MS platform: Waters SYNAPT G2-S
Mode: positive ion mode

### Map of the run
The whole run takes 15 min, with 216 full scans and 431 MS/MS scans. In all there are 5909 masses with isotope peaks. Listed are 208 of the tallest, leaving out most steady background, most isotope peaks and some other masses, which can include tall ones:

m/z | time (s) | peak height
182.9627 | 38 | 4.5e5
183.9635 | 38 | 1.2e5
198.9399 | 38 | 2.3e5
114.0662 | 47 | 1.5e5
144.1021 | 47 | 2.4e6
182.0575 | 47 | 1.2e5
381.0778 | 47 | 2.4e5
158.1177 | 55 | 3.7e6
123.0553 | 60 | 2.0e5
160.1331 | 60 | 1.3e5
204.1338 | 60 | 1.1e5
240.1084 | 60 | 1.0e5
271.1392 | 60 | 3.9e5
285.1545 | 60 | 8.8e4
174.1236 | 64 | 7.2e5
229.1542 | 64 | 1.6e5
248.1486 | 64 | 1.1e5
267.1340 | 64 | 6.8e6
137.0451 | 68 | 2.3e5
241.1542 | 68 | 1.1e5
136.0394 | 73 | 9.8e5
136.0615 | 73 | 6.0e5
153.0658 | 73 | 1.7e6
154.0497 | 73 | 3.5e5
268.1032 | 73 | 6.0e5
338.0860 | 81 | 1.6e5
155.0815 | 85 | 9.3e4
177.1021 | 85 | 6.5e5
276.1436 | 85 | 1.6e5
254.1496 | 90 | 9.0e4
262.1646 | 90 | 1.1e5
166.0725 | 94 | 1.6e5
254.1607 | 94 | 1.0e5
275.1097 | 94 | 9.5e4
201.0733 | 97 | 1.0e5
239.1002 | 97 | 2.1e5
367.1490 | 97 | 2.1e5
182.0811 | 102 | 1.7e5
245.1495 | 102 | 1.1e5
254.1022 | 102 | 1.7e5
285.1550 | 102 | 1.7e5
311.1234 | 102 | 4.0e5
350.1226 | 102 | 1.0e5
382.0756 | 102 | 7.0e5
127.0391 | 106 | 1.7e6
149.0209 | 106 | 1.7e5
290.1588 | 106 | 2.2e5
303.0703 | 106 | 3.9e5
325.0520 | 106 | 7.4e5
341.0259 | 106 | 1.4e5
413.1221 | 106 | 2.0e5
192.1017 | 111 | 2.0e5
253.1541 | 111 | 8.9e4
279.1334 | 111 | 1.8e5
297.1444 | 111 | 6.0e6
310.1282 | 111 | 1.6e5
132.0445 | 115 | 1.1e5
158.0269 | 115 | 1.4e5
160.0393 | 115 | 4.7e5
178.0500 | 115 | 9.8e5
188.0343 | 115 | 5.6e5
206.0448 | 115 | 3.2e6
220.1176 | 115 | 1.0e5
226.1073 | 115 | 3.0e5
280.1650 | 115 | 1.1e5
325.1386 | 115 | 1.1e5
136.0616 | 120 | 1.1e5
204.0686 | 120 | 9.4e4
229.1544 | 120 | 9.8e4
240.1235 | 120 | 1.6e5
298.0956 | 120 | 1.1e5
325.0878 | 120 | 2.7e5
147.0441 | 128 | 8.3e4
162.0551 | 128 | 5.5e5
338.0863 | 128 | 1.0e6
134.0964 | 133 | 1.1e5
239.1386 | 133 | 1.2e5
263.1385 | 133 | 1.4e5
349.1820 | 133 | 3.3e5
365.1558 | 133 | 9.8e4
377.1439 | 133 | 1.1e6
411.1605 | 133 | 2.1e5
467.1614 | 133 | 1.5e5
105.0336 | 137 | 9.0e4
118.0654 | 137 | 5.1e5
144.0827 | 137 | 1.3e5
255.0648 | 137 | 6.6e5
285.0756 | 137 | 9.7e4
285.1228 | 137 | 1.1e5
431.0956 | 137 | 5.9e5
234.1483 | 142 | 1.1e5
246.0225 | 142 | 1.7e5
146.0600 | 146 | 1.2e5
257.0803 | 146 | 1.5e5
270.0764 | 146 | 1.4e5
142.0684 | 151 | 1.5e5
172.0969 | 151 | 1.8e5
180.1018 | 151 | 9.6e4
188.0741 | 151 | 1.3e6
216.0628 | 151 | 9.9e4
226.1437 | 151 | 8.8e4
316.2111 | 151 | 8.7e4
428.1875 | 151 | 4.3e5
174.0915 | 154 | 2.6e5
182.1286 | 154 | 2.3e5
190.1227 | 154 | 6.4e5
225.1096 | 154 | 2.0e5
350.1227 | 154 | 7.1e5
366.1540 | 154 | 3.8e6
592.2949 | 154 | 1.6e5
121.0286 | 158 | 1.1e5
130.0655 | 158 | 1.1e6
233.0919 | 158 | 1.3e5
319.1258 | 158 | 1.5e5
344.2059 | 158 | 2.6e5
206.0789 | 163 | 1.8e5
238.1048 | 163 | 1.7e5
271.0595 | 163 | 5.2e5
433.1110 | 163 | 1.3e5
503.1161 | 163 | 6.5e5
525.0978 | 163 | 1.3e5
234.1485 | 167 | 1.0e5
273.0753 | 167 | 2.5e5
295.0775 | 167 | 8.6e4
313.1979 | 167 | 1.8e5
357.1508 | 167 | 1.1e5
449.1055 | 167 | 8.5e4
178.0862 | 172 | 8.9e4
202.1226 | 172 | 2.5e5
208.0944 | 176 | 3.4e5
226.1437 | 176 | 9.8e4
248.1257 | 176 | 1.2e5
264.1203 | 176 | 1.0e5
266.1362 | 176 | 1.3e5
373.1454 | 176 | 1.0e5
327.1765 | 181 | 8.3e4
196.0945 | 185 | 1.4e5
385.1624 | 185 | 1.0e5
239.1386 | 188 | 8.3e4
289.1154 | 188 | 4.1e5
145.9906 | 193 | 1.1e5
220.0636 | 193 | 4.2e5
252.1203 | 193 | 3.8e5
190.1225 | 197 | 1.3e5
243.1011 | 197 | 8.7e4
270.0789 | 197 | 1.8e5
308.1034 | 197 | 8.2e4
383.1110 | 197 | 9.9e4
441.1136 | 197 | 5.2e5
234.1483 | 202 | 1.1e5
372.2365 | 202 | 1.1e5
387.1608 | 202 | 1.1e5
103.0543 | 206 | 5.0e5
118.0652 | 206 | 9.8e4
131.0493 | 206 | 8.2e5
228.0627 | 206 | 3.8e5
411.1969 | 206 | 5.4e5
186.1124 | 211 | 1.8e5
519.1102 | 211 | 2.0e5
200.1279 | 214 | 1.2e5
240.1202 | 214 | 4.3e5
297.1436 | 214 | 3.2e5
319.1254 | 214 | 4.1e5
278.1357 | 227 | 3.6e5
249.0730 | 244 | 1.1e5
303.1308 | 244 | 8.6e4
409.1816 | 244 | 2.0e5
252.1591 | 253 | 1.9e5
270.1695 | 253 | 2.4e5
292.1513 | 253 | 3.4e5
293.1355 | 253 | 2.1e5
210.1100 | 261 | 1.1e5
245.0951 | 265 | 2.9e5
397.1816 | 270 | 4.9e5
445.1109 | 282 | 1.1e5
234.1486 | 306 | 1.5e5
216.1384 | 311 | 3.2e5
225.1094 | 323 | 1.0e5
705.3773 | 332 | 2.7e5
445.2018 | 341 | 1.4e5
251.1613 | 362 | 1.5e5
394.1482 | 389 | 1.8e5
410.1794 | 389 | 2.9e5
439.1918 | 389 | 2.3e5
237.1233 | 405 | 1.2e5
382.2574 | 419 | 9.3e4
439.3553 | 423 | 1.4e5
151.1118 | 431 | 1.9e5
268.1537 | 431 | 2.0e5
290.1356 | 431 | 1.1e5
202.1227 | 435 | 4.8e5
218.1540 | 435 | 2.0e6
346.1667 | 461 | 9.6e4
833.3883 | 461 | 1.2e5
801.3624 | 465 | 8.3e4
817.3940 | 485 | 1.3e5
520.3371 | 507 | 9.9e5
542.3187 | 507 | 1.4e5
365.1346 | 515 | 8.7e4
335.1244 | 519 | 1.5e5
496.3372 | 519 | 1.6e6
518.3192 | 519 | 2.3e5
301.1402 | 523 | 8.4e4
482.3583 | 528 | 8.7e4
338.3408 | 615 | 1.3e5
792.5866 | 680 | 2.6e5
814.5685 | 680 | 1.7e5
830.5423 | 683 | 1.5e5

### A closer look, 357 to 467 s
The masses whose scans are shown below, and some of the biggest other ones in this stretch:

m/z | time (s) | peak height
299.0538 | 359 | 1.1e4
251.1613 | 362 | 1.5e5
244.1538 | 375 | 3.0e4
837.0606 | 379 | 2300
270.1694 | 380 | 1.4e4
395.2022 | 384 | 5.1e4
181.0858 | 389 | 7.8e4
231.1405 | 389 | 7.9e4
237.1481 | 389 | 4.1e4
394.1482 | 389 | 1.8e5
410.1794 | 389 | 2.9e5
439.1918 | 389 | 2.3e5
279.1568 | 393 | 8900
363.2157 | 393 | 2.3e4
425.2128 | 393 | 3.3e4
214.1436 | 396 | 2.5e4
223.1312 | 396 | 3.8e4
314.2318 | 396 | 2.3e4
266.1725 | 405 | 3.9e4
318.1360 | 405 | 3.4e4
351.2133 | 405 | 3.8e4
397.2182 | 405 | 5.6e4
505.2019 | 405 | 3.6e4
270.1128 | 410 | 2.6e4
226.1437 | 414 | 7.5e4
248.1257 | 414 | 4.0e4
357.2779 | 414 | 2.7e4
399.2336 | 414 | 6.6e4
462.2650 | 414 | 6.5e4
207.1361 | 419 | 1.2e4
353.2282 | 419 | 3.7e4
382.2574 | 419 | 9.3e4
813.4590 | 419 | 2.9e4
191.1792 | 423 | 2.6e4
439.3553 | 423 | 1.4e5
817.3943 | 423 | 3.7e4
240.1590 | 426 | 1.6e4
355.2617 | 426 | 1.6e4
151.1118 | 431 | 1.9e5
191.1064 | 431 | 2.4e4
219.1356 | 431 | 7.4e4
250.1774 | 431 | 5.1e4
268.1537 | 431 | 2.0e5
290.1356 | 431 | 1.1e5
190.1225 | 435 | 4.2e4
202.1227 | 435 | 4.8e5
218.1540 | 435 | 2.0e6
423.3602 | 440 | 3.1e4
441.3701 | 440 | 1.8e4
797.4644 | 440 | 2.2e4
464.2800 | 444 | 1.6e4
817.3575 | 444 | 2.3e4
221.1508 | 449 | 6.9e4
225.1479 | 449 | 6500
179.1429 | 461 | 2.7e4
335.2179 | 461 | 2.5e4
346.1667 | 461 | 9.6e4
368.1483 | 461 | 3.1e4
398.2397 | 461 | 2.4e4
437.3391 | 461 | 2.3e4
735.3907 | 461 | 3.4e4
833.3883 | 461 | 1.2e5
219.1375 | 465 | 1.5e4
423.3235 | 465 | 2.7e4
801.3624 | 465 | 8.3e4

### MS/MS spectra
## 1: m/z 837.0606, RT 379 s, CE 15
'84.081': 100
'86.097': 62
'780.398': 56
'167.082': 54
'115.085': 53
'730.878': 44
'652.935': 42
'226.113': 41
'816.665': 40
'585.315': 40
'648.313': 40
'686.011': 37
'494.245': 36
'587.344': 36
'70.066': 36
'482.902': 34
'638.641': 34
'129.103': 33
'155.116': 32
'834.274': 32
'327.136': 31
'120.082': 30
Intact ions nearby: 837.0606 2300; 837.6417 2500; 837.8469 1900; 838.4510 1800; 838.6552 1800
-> Small ions: 120.082 C8H10N+, 86.097 C5H12N+, 84.081 C5H10N+, 70.066 C4H8N+. Possible markers: 120.082 (phenylalanine immonium), 86.097 (leucine or isoleucine immonium), 84.081 (lysine or pipecolate immonium). The spectrum may be mixed.

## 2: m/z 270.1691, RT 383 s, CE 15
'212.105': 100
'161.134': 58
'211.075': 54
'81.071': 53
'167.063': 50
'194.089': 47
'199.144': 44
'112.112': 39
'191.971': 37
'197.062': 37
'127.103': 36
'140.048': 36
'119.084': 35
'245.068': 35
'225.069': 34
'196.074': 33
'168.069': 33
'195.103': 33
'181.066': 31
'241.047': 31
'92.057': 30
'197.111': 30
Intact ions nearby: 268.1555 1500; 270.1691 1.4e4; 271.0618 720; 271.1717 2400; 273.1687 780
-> Best ion formula, uncertain: C14H24NO4+. A better scan would help confirm this. Much of the strong signal is not assigned to this ion.

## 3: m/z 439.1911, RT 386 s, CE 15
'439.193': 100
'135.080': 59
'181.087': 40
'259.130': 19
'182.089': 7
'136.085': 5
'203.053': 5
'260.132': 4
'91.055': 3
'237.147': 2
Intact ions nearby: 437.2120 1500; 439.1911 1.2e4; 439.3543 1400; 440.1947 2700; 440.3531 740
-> Best ion formula, uncertain: C20H32NaO9+. Confidence 0.68.
Assigned peaks:
- 91.055 C7H7+
- 135.080 C9H11O+
- 181.087 C10H13O3+
- 203.053 C6H12NaO6+
- 259.130 C14H20NaO3+ loss of C6H12O6
- 439.193 C20H32NaO9+ precursor

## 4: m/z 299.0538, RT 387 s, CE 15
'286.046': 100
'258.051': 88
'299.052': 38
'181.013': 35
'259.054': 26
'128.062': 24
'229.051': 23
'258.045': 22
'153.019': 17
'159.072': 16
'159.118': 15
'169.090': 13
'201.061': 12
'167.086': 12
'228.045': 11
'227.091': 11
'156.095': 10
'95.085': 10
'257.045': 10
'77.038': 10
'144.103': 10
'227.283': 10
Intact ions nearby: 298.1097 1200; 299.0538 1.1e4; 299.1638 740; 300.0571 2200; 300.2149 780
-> Best ion formula, uncertain: C16H11O6+. Confidence 0.85.
Assigned peaks:
- 77.038 C6H5+
- 153.019 C7H5O4+ loss of C9H6O2
- 167.086 C13H11+ loss of C3O6
- 181.013 C8H5O5+ loss of C8H6O
- 229.051 C13H9O4+ loss of C3H2O2
- 257.045 C14H9O5+ loss of C2H2O
- 299.052 C16H11O6+ precursor

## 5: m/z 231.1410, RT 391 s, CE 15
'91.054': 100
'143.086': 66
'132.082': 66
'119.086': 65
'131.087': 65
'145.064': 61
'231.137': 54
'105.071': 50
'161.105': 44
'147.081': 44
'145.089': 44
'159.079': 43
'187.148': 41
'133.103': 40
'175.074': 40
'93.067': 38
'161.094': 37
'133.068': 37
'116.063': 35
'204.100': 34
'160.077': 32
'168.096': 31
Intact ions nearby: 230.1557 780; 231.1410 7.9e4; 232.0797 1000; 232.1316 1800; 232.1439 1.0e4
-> Unknown.

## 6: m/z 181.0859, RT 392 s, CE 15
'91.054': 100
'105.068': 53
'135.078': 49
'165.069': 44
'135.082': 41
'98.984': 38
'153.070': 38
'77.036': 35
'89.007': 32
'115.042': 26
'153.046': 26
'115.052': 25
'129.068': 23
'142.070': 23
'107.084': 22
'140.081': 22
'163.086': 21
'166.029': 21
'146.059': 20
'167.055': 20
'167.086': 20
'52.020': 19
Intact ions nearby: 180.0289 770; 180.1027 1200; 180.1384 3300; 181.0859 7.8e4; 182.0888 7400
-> Best ion formula, uncertain: C10H13O3+. Much of the strong signal is not assigned to this ion.

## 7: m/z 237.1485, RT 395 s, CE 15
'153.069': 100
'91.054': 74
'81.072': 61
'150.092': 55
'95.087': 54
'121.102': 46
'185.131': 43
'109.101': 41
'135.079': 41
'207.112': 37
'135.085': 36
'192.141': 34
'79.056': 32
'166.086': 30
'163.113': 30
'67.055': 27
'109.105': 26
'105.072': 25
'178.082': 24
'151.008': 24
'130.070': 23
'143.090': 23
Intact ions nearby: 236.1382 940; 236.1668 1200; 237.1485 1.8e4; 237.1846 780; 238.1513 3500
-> Composition C14H21O3+; not identified further. Much of the strong signal is not assigned to this ion.

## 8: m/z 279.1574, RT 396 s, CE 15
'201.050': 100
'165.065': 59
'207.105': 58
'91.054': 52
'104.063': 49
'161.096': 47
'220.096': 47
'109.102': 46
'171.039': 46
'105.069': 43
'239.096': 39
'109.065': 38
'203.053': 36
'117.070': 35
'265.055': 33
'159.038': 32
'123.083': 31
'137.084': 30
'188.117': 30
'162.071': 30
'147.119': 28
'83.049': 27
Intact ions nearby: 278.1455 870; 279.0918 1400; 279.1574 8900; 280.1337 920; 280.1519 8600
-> Small ions: 117.070 C9H9+, 109.102 C8H13+. The spectrum may be mixed.

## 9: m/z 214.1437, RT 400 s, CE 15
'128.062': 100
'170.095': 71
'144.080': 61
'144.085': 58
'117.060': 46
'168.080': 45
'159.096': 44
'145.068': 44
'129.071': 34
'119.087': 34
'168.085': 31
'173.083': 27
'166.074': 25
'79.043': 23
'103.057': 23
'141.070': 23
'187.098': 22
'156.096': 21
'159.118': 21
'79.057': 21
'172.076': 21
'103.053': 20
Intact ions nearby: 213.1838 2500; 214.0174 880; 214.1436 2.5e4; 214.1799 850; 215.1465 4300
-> Best ion formula, uncertain: C11H20NO3+. Much of the strong signal is not assigned to this ion.

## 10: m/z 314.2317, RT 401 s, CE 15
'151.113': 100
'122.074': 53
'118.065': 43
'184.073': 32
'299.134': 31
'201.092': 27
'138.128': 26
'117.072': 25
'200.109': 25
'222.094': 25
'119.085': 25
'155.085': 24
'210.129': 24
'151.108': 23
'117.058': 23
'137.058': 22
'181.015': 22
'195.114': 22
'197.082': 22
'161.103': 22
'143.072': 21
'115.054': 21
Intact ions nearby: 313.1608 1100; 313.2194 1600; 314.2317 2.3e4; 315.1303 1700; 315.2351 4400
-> Small ions: 138.128 C9H16N+.

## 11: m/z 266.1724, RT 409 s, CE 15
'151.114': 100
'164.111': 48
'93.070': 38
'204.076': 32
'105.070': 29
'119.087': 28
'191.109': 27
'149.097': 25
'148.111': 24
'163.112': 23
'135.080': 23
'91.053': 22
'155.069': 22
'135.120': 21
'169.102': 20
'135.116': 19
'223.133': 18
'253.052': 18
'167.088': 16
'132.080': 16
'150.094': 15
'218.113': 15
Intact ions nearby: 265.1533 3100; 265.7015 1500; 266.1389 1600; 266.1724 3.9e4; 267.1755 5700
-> Unassigned.

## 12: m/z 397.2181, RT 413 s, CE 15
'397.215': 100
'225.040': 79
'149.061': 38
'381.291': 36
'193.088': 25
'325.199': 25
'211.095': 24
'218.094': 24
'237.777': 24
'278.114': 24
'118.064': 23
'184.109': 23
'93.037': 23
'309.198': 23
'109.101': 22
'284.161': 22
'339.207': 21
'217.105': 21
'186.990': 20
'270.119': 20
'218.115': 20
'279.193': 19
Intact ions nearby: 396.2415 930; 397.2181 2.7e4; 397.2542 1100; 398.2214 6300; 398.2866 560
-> Small ions: 109.101 C8H13+.

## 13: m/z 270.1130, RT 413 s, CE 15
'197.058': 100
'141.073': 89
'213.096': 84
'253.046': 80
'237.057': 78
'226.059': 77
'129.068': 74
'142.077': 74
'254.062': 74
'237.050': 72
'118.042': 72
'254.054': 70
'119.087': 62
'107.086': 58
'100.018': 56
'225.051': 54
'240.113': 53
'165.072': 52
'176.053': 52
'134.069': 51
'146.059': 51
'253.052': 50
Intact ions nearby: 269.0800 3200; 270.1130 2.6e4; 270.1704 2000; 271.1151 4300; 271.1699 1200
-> Best ion formula, uncertain: C16H16NO3+.

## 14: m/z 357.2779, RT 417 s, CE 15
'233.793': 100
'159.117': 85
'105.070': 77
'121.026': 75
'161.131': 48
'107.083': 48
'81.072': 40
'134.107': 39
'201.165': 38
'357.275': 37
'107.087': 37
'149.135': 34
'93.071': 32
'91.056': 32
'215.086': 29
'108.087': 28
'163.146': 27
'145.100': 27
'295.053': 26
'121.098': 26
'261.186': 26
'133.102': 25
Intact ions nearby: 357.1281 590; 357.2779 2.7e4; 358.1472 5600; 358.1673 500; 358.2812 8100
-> Best ion formula, uncertain: C24H37O2+. Much of the strong signal is not assigned to this ion.

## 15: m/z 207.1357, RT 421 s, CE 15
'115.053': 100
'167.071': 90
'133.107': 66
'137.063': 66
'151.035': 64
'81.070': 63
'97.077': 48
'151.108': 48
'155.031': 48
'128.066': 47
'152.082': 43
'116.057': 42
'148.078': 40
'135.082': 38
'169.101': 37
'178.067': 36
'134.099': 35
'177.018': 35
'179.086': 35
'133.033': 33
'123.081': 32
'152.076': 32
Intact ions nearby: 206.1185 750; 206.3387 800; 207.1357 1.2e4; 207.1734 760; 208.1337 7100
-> Unassigned. The spectrum may be mixed.

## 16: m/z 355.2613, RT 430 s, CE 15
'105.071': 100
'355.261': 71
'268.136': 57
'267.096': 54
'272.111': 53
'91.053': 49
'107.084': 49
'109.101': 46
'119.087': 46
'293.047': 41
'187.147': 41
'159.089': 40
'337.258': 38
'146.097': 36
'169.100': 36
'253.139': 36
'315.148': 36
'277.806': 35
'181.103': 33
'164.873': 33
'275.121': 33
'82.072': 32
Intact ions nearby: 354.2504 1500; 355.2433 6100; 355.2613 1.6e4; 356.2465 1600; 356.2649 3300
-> Small ions: 146.097 C10H12N+, 105.071 C8H9+.

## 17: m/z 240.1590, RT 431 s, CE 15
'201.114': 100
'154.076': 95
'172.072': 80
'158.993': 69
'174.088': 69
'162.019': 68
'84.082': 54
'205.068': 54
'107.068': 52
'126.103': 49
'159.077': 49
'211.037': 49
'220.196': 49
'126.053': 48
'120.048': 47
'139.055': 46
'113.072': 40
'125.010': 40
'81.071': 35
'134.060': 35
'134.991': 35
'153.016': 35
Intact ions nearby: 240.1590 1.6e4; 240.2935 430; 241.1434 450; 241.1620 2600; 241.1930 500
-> Best ion formula, uncertain: C13H22NO3+. A better scan would help confirm this. Much of the strong signal is not assigned to this ion.

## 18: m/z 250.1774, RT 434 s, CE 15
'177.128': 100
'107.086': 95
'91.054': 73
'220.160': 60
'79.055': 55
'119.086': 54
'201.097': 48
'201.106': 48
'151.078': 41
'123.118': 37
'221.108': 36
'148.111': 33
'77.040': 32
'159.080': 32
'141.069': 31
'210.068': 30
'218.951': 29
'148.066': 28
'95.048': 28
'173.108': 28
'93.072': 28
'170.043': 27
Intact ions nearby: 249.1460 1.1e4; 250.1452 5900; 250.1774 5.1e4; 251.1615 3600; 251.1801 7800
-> Small ions: 123.118 C9H15+.

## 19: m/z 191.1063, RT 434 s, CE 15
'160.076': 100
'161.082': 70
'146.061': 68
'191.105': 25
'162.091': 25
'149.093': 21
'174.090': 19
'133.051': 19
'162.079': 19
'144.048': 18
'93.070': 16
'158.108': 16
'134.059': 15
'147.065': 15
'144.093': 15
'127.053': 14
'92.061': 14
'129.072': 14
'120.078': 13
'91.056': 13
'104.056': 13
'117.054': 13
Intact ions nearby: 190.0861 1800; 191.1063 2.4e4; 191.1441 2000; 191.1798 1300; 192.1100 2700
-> Best ion formula, uncertain: C12H15O2+. A better scan would help confirm this. Much of the strong signal is not assigned to this ion.

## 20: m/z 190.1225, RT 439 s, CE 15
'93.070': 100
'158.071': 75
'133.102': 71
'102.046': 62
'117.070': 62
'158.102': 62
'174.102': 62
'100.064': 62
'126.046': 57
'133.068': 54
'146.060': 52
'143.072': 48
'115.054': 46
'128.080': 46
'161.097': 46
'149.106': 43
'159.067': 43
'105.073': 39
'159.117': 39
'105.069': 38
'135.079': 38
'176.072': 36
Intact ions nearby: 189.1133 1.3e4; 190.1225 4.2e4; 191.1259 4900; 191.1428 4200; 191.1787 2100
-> Best ion formula, uncertain: C12H16NO+.

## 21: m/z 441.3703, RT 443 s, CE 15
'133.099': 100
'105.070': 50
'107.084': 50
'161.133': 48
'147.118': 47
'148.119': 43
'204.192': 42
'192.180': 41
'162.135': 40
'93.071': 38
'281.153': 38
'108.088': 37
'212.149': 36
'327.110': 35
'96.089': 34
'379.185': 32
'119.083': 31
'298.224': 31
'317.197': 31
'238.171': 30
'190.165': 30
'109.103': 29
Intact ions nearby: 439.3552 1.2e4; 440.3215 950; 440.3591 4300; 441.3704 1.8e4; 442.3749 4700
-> Best ion formula, uncertain: C30H49O2+. A better scan would help confirm this. Much of the strong signal is not assigned to this ion.

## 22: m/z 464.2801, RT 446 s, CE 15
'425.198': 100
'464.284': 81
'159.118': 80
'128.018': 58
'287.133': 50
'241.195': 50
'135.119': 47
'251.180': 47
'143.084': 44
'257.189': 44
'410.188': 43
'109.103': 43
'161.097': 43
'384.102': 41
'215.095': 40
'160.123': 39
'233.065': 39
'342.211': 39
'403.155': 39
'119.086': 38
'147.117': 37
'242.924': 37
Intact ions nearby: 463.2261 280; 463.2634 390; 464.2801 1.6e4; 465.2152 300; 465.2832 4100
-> Best ion formula, uncertain: C26H42NO4S+. A better scan would help confirm this. Confidence 0.78.
Assigned peaks:
- 119.086 C9H11+
- 128.018 C5H6NOS+
- 143.084 C11H11+
- 147.117 C11H15+
- 159.118 C12H15+
- 161.097 C11H13O+
- 233.065 C13H13O2S+
- 241.195 C18H25+
- 251.180 C19H23+
- 257.189 C18H25O+
- 287.133 C14H23O4S+ loss of C12H19N
- 342.211 C18H32NO3S+ loss of C8H10O
- 464.284 C26H42NO4S+ precursor

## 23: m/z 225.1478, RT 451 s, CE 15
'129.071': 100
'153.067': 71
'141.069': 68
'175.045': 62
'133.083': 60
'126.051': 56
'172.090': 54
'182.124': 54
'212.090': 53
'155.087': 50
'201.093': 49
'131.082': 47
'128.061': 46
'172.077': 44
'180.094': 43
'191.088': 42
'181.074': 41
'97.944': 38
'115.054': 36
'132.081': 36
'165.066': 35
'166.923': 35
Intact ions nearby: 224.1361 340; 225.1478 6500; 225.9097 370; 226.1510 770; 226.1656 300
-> Unassigned. The spectrum may be mixed.

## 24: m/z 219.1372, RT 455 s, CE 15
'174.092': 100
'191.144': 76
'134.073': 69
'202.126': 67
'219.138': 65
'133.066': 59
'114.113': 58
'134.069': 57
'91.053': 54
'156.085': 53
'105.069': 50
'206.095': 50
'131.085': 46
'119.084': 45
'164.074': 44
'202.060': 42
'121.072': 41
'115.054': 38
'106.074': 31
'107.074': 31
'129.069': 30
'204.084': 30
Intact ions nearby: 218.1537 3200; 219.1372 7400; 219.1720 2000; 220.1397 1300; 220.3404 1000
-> Best ion formula, uncertain: C14H19O2+. A better scan would help confirm this. Much of the strong signal is not assigned to this ion. The spectrum may be mixed.

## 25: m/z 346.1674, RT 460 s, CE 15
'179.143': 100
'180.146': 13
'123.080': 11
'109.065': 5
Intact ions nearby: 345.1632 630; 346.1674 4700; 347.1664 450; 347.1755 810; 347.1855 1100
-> Composition C16H28NO5S+; not identified further. Confidence 0.92.
Assigned peaks:
- 109.065 C7H9O+
- 123.080 C8H11O+
- 179.143 C12H19O+ loss of C4H9NO4S

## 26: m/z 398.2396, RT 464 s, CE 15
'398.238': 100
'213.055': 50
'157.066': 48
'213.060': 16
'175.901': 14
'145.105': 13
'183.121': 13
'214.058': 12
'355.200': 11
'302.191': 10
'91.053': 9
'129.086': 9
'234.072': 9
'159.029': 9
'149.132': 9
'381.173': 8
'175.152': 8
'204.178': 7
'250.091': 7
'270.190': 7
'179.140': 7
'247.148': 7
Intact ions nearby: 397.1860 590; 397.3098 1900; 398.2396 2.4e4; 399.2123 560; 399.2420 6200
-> Best ion formula, uncertain: C21H33N3NaO3+. This ion alone may not settle the call.

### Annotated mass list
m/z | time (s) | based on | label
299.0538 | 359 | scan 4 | tentatively C16H11O6+
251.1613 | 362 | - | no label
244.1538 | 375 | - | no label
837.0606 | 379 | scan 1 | no label
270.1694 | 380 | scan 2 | tentatively C14H24NO4+ (the spectrum may be mixed)
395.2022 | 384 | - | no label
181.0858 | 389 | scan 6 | tentatively C10H13O3+ (the spectrum may be mixed)
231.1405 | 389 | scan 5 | no label
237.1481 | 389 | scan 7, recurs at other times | probably C14H21O3+ (the spectrum may be mixed) (perhaps background, or a peak's tail)
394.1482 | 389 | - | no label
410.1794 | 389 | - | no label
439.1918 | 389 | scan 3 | tentatively C20H32NaO9+
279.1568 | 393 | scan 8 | no label
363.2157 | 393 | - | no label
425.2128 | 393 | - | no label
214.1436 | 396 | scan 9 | tentatively C11H20NO3+ (the spectrum may be mixed)
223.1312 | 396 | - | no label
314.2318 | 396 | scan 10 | no label
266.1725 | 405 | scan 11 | no label
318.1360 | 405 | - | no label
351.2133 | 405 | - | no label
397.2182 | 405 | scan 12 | no label
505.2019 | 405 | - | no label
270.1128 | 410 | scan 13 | tentatively C16H16NO3+
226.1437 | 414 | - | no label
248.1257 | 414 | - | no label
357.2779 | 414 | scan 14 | tentatively C24H37O2+ (the spectrum may be mixed)
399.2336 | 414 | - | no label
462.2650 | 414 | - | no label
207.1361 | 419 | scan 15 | no label
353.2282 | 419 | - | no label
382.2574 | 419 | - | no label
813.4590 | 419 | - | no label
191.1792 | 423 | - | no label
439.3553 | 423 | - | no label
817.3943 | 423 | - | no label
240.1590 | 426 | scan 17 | tentatively C13H22NO3+ (the spectrum may be mixed)
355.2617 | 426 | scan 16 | no label
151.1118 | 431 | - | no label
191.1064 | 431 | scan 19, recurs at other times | tentatively C12H15O2+ (the spectrum may be mixed) (perhaps background, or a peak's tail)
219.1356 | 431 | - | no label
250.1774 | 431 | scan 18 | no label
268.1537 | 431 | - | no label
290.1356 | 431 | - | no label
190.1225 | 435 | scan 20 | tentatively C12H16NO+
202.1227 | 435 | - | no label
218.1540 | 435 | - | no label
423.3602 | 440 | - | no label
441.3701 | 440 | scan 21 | tentatively C30H49O2+ (the spectrum may be mixed)
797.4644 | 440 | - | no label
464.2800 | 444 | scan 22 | tentatively C26H42NO4S+
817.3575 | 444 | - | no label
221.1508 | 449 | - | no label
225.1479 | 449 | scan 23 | no label
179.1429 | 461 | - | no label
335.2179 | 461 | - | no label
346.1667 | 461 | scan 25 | C16H28NO5S+
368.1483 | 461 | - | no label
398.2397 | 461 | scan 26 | tentatively C21H33N3NaO3+
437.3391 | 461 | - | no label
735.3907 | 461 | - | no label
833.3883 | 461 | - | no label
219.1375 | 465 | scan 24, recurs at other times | tentatively C14H19O2+ (the spectrum may be mixed) (perhaps background, or a peak's tail)
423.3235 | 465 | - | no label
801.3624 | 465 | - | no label